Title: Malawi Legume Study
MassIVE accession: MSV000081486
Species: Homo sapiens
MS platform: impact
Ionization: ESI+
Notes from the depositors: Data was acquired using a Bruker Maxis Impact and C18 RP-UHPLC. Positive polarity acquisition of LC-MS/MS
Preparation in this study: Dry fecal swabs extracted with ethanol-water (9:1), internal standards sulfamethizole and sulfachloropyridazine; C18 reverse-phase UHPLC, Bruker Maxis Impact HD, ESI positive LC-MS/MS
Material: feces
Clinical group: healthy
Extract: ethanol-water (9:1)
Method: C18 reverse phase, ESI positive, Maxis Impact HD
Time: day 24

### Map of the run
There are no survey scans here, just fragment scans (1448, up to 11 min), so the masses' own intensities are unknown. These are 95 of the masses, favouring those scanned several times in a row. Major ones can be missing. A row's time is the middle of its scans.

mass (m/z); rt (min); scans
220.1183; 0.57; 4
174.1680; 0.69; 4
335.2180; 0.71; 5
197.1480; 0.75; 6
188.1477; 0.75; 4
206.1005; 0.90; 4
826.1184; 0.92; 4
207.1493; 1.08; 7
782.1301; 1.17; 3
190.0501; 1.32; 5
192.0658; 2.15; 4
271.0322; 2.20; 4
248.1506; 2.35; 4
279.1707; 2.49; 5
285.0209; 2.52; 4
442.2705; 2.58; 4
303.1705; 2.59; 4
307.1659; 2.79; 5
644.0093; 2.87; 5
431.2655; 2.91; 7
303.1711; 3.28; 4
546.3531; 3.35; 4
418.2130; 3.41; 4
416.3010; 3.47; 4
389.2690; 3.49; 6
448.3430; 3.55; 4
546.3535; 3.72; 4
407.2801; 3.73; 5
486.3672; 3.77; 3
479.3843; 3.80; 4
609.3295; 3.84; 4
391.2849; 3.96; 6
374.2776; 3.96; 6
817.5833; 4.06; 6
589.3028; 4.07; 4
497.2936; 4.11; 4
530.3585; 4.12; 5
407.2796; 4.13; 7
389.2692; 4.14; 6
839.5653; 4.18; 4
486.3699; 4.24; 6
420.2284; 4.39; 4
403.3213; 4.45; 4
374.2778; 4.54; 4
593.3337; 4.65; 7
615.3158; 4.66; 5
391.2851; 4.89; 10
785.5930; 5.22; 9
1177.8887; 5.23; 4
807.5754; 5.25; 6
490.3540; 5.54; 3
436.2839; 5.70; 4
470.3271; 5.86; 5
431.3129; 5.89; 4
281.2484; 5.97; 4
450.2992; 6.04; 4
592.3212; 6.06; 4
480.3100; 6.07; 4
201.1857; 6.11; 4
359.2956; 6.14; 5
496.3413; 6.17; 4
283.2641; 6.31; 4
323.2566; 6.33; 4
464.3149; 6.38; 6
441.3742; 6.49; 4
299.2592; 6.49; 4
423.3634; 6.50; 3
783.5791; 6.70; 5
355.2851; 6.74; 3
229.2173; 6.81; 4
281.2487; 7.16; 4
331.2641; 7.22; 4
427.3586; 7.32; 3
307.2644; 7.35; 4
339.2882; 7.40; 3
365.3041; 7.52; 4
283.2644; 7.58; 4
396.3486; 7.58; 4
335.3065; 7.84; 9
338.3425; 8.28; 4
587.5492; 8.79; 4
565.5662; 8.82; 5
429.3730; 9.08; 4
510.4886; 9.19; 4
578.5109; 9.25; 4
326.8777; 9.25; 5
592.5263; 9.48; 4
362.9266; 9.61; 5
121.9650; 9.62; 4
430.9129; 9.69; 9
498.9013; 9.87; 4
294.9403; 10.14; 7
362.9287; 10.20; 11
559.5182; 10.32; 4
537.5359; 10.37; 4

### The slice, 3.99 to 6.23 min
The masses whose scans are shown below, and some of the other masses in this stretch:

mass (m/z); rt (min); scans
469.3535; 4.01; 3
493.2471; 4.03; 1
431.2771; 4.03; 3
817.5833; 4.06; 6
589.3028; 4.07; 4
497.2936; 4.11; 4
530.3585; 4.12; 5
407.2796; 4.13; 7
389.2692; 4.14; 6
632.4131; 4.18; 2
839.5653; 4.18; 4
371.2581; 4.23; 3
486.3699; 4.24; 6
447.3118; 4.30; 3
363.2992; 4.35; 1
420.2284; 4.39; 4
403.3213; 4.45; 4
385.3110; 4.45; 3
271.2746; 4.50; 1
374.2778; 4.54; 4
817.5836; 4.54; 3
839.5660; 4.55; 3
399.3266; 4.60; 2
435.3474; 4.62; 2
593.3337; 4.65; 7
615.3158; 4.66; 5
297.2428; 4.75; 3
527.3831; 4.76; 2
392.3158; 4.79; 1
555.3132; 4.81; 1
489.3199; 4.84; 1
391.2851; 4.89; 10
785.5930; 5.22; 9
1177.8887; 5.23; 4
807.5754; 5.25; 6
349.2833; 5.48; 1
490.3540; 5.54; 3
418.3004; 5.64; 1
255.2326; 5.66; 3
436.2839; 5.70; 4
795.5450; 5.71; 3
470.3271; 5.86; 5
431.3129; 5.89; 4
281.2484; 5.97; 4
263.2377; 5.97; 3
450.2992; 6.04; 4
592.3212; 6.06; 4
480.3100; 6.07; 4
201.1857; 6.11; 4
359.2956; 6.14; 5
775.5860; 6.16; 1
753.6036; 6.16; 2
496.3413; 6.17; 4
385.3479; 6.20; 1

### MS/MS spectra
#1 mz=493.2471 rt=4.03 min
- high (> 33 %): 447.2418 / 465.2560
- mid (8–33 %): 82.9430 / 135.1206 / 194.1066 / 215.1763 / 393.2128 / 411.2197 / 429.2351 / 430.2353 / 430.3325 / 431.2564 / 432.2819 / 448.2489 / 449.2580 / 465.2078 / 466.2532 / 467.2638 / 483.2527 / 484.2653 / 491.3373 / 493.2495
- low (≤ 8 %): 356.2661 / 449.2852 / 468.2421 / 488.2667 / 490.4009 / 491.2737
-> Candidate ion formulas, none certain: C32H33N2O3+ 0.15. Precursor loses CO2 to 449.2580, CH2O2 to 447.2418.

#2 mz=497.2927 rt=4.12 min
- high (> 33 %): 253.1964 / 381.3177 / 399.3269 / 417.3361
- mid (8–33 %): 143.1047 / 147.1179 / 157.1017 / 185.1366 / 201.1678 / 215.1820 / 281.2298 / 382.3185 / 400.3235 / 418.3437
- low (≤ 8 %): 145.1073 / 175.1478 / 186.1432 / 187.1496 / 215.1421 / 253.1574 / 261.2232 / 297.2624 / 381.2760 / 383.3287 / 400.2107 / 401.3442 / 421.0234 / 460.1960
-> The ion is C27H45O6S+. Estimated probability 0.97.
Assigned peaks:
m/z 417.3361 C27H45O3+
m/z 401.3442 C27H45O2+
m/z 399.3269 C27H43O2+
m/z 381.3177 C24H45OS+
m/z 297.2624 C19H37S+
m/z 281.2298 C18H33S+
m/z 253.1964 C19H25+
m/z 253.1574 C18H21O+
m/z 215.1820 C13H27S+
m/z 215.1421 C15H19O+
m/z 201.1678 C12H25S+
m/z 187.1496 C14H19+
m/z 185.1366 C11H21S+
m/z 175.1478 C13H19+
m/z 157.1017 C12H13+
m/z 147.1179 C11H15+

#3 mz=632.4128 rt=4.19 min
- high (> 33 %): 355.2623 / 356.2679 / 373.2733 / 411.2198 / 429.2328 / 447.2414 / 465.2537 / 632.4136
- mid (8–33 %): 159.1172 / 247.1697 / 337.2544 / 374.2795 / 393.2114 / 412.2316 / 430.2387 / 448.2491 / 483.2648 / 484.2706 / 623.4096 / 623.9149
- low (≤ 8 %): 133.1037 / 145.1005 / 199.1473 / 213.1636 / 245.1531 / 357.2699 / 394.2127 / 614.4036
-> Small ions: 159.1172 C12H15+.

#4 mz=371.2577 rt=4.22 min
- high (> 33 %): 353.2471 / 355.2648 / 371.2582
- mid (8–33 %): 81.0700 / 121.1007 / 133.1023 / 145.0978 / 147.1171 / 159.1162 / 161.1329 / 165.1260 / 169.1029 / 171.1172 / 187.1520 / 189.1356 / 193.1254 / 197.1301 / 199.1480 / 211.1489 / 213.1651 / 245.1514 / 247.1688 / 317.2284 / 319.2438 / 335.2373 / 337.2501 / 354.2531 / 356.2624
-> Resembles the [M+H-2H2O]+ spectrum of 3a,4b,7a-trihydroxy-5b-cholanoic acid (CC(CCC(=O)O)C1CCC2C3C(O)CC4C(O)C(O)CCC4(C)C3CCC12C, m/z 373.2737); the precursor differs by -H2. Ion formula C24H35O3+. The link is tentative.
Assigned peaks:
m/z 371.2582 C24H35O3+ precursor
m/z 353.2471 C24H33O2+
m/z 335.2373 C24H31O+
m/z 317.2284 C24H29+
m/z 247.1688 C16H23O2+
m/z 213.1651 C16H21+
m/z 211.1489 C16H19+
m/z 199.1480 C15H19+
m/z 171.1172 C13H15+
m/z 161.1329 C12H17+
m/z 159.1162 C12H15+
m/z 147.1171 C11H15+
m/z 133.1023 C10H13+
m/z 121.1007 C9H13+

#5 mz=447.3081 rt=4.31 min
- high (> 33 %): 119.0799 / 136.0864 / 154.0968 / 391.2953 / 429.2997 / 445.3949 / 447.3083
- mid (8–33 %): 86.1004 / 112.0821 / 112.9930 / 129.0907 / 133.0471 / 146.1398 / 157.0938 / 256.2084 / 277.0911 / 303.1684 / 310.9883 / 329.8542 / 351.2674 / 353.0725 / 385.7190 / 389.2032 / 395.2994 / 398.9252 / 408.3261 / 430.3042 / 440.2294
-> Best ion formula, uncertain: C27H43O5+. A better scan would help confirm this. Much of the strong signal is not assigned to this ion.

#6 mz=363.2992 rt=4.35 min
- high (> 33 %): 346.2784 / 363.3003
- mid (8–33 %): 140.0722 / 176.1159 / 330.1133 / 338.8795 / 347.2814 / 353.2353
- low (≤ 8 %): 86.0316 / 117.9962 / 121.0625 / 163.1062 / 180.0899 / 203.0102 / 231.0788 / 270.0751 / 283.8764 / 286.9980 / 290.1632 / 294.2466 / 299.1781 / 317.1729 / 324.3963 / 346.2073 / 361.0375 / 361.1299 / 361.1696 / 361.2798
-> Best ion formula, uncertain: C22H39N2O2+. A better scan would help confirm this. Much of the strong signal is not assigned to this ion.

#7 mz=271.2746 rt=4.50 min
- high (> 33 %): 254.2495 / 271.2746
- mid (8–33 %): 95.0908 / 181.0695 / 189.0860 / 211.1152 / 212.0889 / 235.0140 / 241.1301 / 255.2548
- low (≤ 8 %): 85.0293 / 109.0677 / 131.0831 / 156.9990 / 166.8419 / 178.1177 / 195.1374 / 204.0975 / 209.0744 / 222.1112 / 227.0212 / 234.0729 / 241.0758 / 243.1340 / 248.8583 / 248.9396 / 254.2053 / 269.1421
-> Best ion formula, uncertain: C16H35N2O+.

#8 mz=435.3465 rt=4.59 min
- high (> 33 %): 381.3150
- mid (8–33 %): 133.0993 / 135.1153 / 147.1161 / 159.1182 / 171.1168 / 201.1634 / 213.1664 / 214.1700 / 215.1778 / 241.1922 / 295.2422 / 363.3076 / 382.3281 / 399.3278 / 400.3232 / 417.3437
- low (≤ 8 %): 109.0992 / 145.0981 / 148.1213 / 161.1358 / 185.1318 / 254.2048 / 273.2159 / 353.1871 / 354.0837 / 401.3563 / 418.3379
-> The ion is C27H47O4+. Estimated probability 1.00. Likely class: Steroids and steroid derivatives.
Assigned peaks:
m/z 399.3278 C27H43O2+
m/z 381.3150 C27H41O+
m/z 201.1634 C15H21+
m/z 185.1318 C14H17+
m/z 171.1168 C13H15+
m/z 147.1161 C11H15+

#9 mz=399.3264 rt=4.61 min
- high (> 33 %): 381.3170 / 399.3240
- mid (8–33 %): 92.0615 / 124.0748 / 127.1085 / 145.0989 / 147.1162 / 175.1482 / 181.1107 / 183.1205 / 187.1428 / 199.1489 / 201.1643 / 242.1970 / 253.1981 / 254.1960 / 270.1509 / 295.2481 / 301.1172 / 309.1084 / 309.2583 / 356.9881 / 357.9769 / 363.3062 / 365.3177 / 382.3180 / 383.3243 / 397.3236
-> The ion is C27H43O2+. Estimated probability 0.99. Likely class: Steroids and steroid derivatives. May be an in-source fragment.
Assigned peaks:
m/z 399.3240 C27H43O2+ precursor
m/z 381.3170 C27H41O+
m/z 363.3062 C27H39+
m/z 309.2583 C23H33+
m/z 201.1643 C15H21+
m/z 199.1489 C15H19+
m/z 175.1482 C13H19+
m/z 147.1162 C11H15+

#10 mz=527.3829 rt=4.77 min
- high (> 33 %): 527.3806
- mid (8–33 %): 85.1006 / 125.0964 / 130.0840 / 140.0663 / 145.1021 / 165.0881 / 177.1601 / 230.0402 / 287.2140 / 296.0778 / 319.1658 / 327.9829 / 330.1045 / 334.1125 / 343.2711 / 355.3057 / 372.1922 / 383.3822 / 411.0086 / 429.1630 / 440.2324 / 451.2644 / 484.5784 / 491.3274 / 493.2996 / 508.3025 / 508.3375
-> Best ion formula, uncertain: C30H52N2NaO4+. Another ion of the same compound would help confirm this.

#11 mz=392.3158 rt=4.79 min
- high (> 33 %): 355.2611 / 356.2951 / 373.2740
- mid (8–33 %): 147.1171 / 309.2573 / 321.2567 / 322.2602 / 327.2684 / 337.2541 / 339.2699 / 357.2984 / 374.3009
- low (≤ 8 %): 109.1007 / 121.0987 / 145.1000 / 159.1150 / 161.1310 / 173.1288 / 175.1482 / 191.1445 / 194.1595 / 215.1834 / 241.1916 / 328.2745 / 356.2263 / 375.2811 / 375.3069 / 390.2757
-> The ion is C24H42NO3+. Another ion of the same compound would help confirm this.

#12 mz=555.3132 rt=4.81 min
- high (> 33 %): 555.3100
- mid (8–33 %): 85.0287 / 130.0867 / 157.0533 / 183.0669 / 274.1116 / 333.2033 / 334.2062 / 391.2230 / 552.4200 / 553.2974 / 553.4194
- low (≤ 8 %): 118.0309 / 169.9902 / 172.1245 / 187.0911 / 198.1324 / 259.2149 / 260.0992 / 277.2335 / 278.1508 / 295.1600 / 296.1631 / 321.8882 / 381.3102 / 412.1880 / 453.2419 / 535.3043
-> Precursor loses HF to 535.3043. Small ions: 85.0287 C4H5O2+.

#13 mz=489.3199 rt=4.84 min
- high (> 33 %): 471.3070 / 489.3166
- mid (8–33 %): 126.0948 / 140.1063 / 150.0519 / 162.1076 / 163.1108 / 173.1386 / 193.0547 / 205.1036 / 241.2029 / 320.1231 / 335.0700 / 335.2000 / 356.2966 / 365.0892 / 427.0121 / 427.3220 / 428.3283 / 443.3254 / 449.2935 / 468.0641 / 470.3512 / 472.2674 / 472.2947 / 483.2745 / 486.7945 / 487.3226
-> Precursor loses NH3 to 472.2947, H2O to 471.3070. Small ions: 173.1386 C7H17N4O+.

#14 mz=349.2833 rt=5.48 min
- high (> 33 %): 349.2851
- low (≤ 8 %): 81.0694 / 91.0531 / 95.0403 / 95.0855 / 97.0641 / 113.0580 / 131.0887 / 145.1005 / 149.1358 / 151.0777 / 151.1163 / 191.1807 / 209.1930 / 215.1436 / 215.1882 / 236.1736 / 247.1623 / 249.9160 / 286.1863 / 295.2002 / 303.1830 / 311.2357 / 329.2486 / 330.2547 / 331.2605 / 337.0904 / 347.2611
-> Best ion formula, uncertain: C19H38N2NaO2+. Another ion of the same compound would help confirm this.

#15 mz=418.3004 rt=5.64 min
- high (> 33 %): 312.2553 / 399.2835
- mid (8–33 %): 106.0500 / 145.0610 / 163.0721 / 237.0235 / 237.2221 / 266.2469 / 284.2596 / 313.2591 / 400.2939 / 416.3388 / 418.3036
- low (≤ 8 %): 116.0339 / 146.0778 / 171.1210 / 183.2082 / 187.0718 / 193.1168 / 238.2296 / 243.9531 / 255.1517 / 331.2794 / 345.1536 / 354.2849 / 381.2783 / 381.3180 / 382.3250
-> Small ions: 116.0339 C4H6NO3+, 106.0500 C3H8NO3+.

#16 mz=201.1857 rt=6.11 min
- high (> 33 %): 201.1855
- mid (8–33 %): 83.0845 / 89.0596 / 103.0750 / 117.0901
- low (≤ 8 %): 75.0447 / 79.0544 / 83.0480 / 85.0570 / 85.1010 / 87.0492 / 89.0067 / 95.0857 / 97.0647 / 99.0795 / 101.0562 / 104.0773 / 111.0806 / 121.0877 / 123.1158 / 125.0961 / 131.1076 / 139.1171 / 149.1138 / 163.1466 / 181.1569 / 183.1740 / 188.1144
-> The ion is C12H25O2+. Estimated probability 1.00. Likely class: Fatty Acyls.
Assigned peaks:
m/z 201.1855 C12H25O2+ precursor
m/z 183.1740 C12H23O+
m/z 131.1076 C7H15O2+
m/z 123.1158 C9H15+
m/z 117.0901 C6H13O2+
m/z 103.0750 C5H11O2+
m/z 99.0795 C6H11O+
m/z 97.0647 C6H9O+
m/z 95.0857 C7H11+
m/z 85.1010 C6H13+
m/z 83.0845 C6H11+
m/z 79.0544 C6H7+
m/z 75.0447 C3H7O2+

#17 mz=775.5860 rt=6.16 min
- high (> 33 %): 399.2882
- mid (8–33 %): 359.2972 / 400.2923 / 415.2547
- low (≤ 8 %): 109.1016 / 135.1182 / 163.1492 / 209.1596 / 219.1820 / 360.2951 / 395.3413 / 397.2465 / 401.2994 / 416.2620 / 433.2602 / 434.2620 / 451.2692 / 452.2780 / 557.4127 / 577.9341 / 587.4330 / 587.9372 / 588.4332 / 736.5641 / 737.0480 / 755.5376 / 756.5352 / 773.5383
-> The ion is C48H80NaO6+. Estimated probability 1.00. Likely class: Steroids and steroid derivatives.
Assigned peaks:
m/z 433.2602 C25H37O6+
m/z 359.2972 C24H39O2+

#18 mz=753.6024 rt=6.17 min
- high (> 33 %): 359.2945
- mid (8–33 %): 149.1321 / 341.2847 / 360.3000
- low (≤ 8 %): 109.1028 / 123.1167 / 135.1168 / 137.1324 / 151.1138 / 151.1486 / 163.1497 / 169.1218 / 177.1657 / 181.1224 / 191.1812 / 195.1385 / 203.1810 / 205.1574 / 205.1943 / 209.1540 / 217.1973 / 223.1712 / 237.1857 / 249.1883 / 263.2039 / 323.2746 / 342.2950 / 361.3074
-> The ion is C48H81O6+. Estimated probability 1.00.
Assigned peaks:
m/z 359.2945 C24H39O2+
m/z 341.2847 C24H37O+
m/z 323.2746 C24H35+
m/z 209.1540 C13H21O2+
m/z 195.1385 C12H19O2+
m/z 181.1224 C11H17O2+
m/z 169.1218 C10H17O2+
m/z 149.1321 C11H17+
m/z 135.1168 C10H15+

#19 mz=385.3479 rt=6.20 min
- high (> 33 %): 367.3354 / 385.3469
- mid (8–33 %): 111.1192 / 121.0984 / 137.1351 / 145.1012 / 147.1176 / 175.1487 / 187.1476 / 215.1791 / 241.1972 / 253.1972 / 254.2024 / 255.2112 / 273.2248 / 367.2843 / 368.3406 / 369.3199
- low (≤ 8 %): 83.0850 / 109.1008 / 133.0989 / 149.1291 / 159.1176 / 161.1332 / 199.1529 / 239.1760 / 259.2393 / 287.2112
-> The ion is C27H45O+. Estimated probability 1.00.
Assigned peaks:
m/z 385.3469 C27H45O+ precursor
m/z 367.3354 C27H43+
m/z 255.2112 C19H27+
m/z 254.2024 C19H26+•
m/z 215.1791 C16H23+
m/z 187.1476 C14H19+
m/z 175.1487 C13H19+
m/z 161.1332 C12H17+
m/z 159.1176 C12H15+
m/z 147.1176 C11H15+
m/z 145.1012 C11H13+
m/z 109.1008 C8H13+
m/z 83.0850 C6H11+

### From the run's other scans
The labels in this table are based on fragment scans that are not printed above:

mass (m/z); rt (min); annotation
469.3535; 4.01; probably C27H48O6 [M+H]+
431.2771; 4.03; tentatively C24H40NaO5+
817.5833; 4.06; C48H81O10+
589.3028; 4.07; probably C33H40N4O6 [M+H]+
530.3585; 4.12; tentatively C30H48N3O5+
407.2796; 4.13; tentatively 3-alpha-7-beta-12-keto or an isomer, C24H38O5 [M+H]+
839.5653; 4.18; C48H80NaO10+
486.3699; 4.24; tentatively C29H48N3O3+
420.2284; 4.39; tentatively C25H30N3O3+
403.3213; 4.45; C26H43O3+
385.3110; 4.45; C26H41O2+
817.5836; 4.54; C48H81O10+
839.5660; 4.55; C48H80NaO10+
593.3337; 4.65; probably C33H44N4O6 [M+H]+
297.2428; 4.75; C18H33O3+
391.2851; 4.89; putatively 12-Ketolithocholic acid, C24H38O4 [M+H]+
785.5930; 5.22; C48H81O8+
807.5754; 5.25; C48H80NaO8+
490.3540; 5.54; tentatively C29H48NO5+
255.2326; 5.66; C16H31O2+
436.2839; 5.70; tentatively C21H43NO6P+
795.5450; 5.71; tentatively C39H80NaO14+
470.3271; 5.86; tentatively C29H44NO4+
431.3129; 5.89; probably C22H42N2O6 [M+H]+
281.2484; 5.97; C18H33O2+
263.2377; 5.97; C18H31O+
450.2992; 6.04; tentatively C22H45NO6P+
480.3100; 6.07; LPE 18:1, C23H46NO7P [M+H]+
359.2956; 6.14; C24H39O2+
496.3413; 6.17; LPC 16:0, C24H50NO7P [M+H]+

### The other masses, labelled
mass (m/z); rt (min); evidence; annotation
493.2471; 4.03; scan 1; not assigned
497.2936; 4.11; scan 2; C27H45O6S+
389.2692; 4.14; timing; probably [M+H-H2O]+ of the molecule that gives 407.2796 (tentatively 3-alpha-7-beta-12-keto or an isomer)
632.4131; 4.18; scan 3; not assigned
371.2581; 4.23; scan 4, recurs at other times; C24H35O3+ (perhaps background, or a peak's tail)
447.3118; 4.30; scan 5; tentatively C27H43O5+ (the spectrum may be mixed)
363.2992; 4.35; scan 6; tentatively C22H39N2O2+ (the spectrum may be mixed)
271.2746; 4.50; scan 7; tentatively C16H35N2O+
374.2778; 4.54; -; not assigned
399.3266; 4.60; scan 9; C27H43O2+
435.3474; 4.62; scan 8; C27H47O4+
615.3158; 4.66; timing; probably [M+Na]+ of the molecule that gives 593.3337 (C33H44N4O6)
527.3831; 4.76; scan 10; tentatively C30H52N2NaO4+
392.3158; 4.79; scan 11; probably C24H42NO3+
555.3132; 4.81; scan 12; not assigned
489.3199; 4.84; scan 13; not assigned
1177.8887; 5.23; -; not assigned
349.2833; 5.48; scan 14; tentatively C19H38N2NaO2+
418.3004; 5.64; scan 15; not assigned
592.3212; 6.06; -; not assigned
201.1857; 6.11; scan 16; C12H25O2+
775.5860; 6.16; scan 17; C48H80NaO6+
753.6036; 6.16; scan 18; C48H81O6+
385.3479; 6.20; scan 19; C27H45O+

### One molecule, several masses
- At 4.13 min, 2 masses probably come from one molecule, tentatively 3-alpha-7-beta-12-keto or an isomer (C24H38O5): 407.2796 [M+H]+ and 389.2692 [M+H-H2O]+.
- At 4.65 min, 2 masses probably come from one molecule, C33H44N4O6: 593.3337 [M+H]+ and 615.3158 [M+Na]+.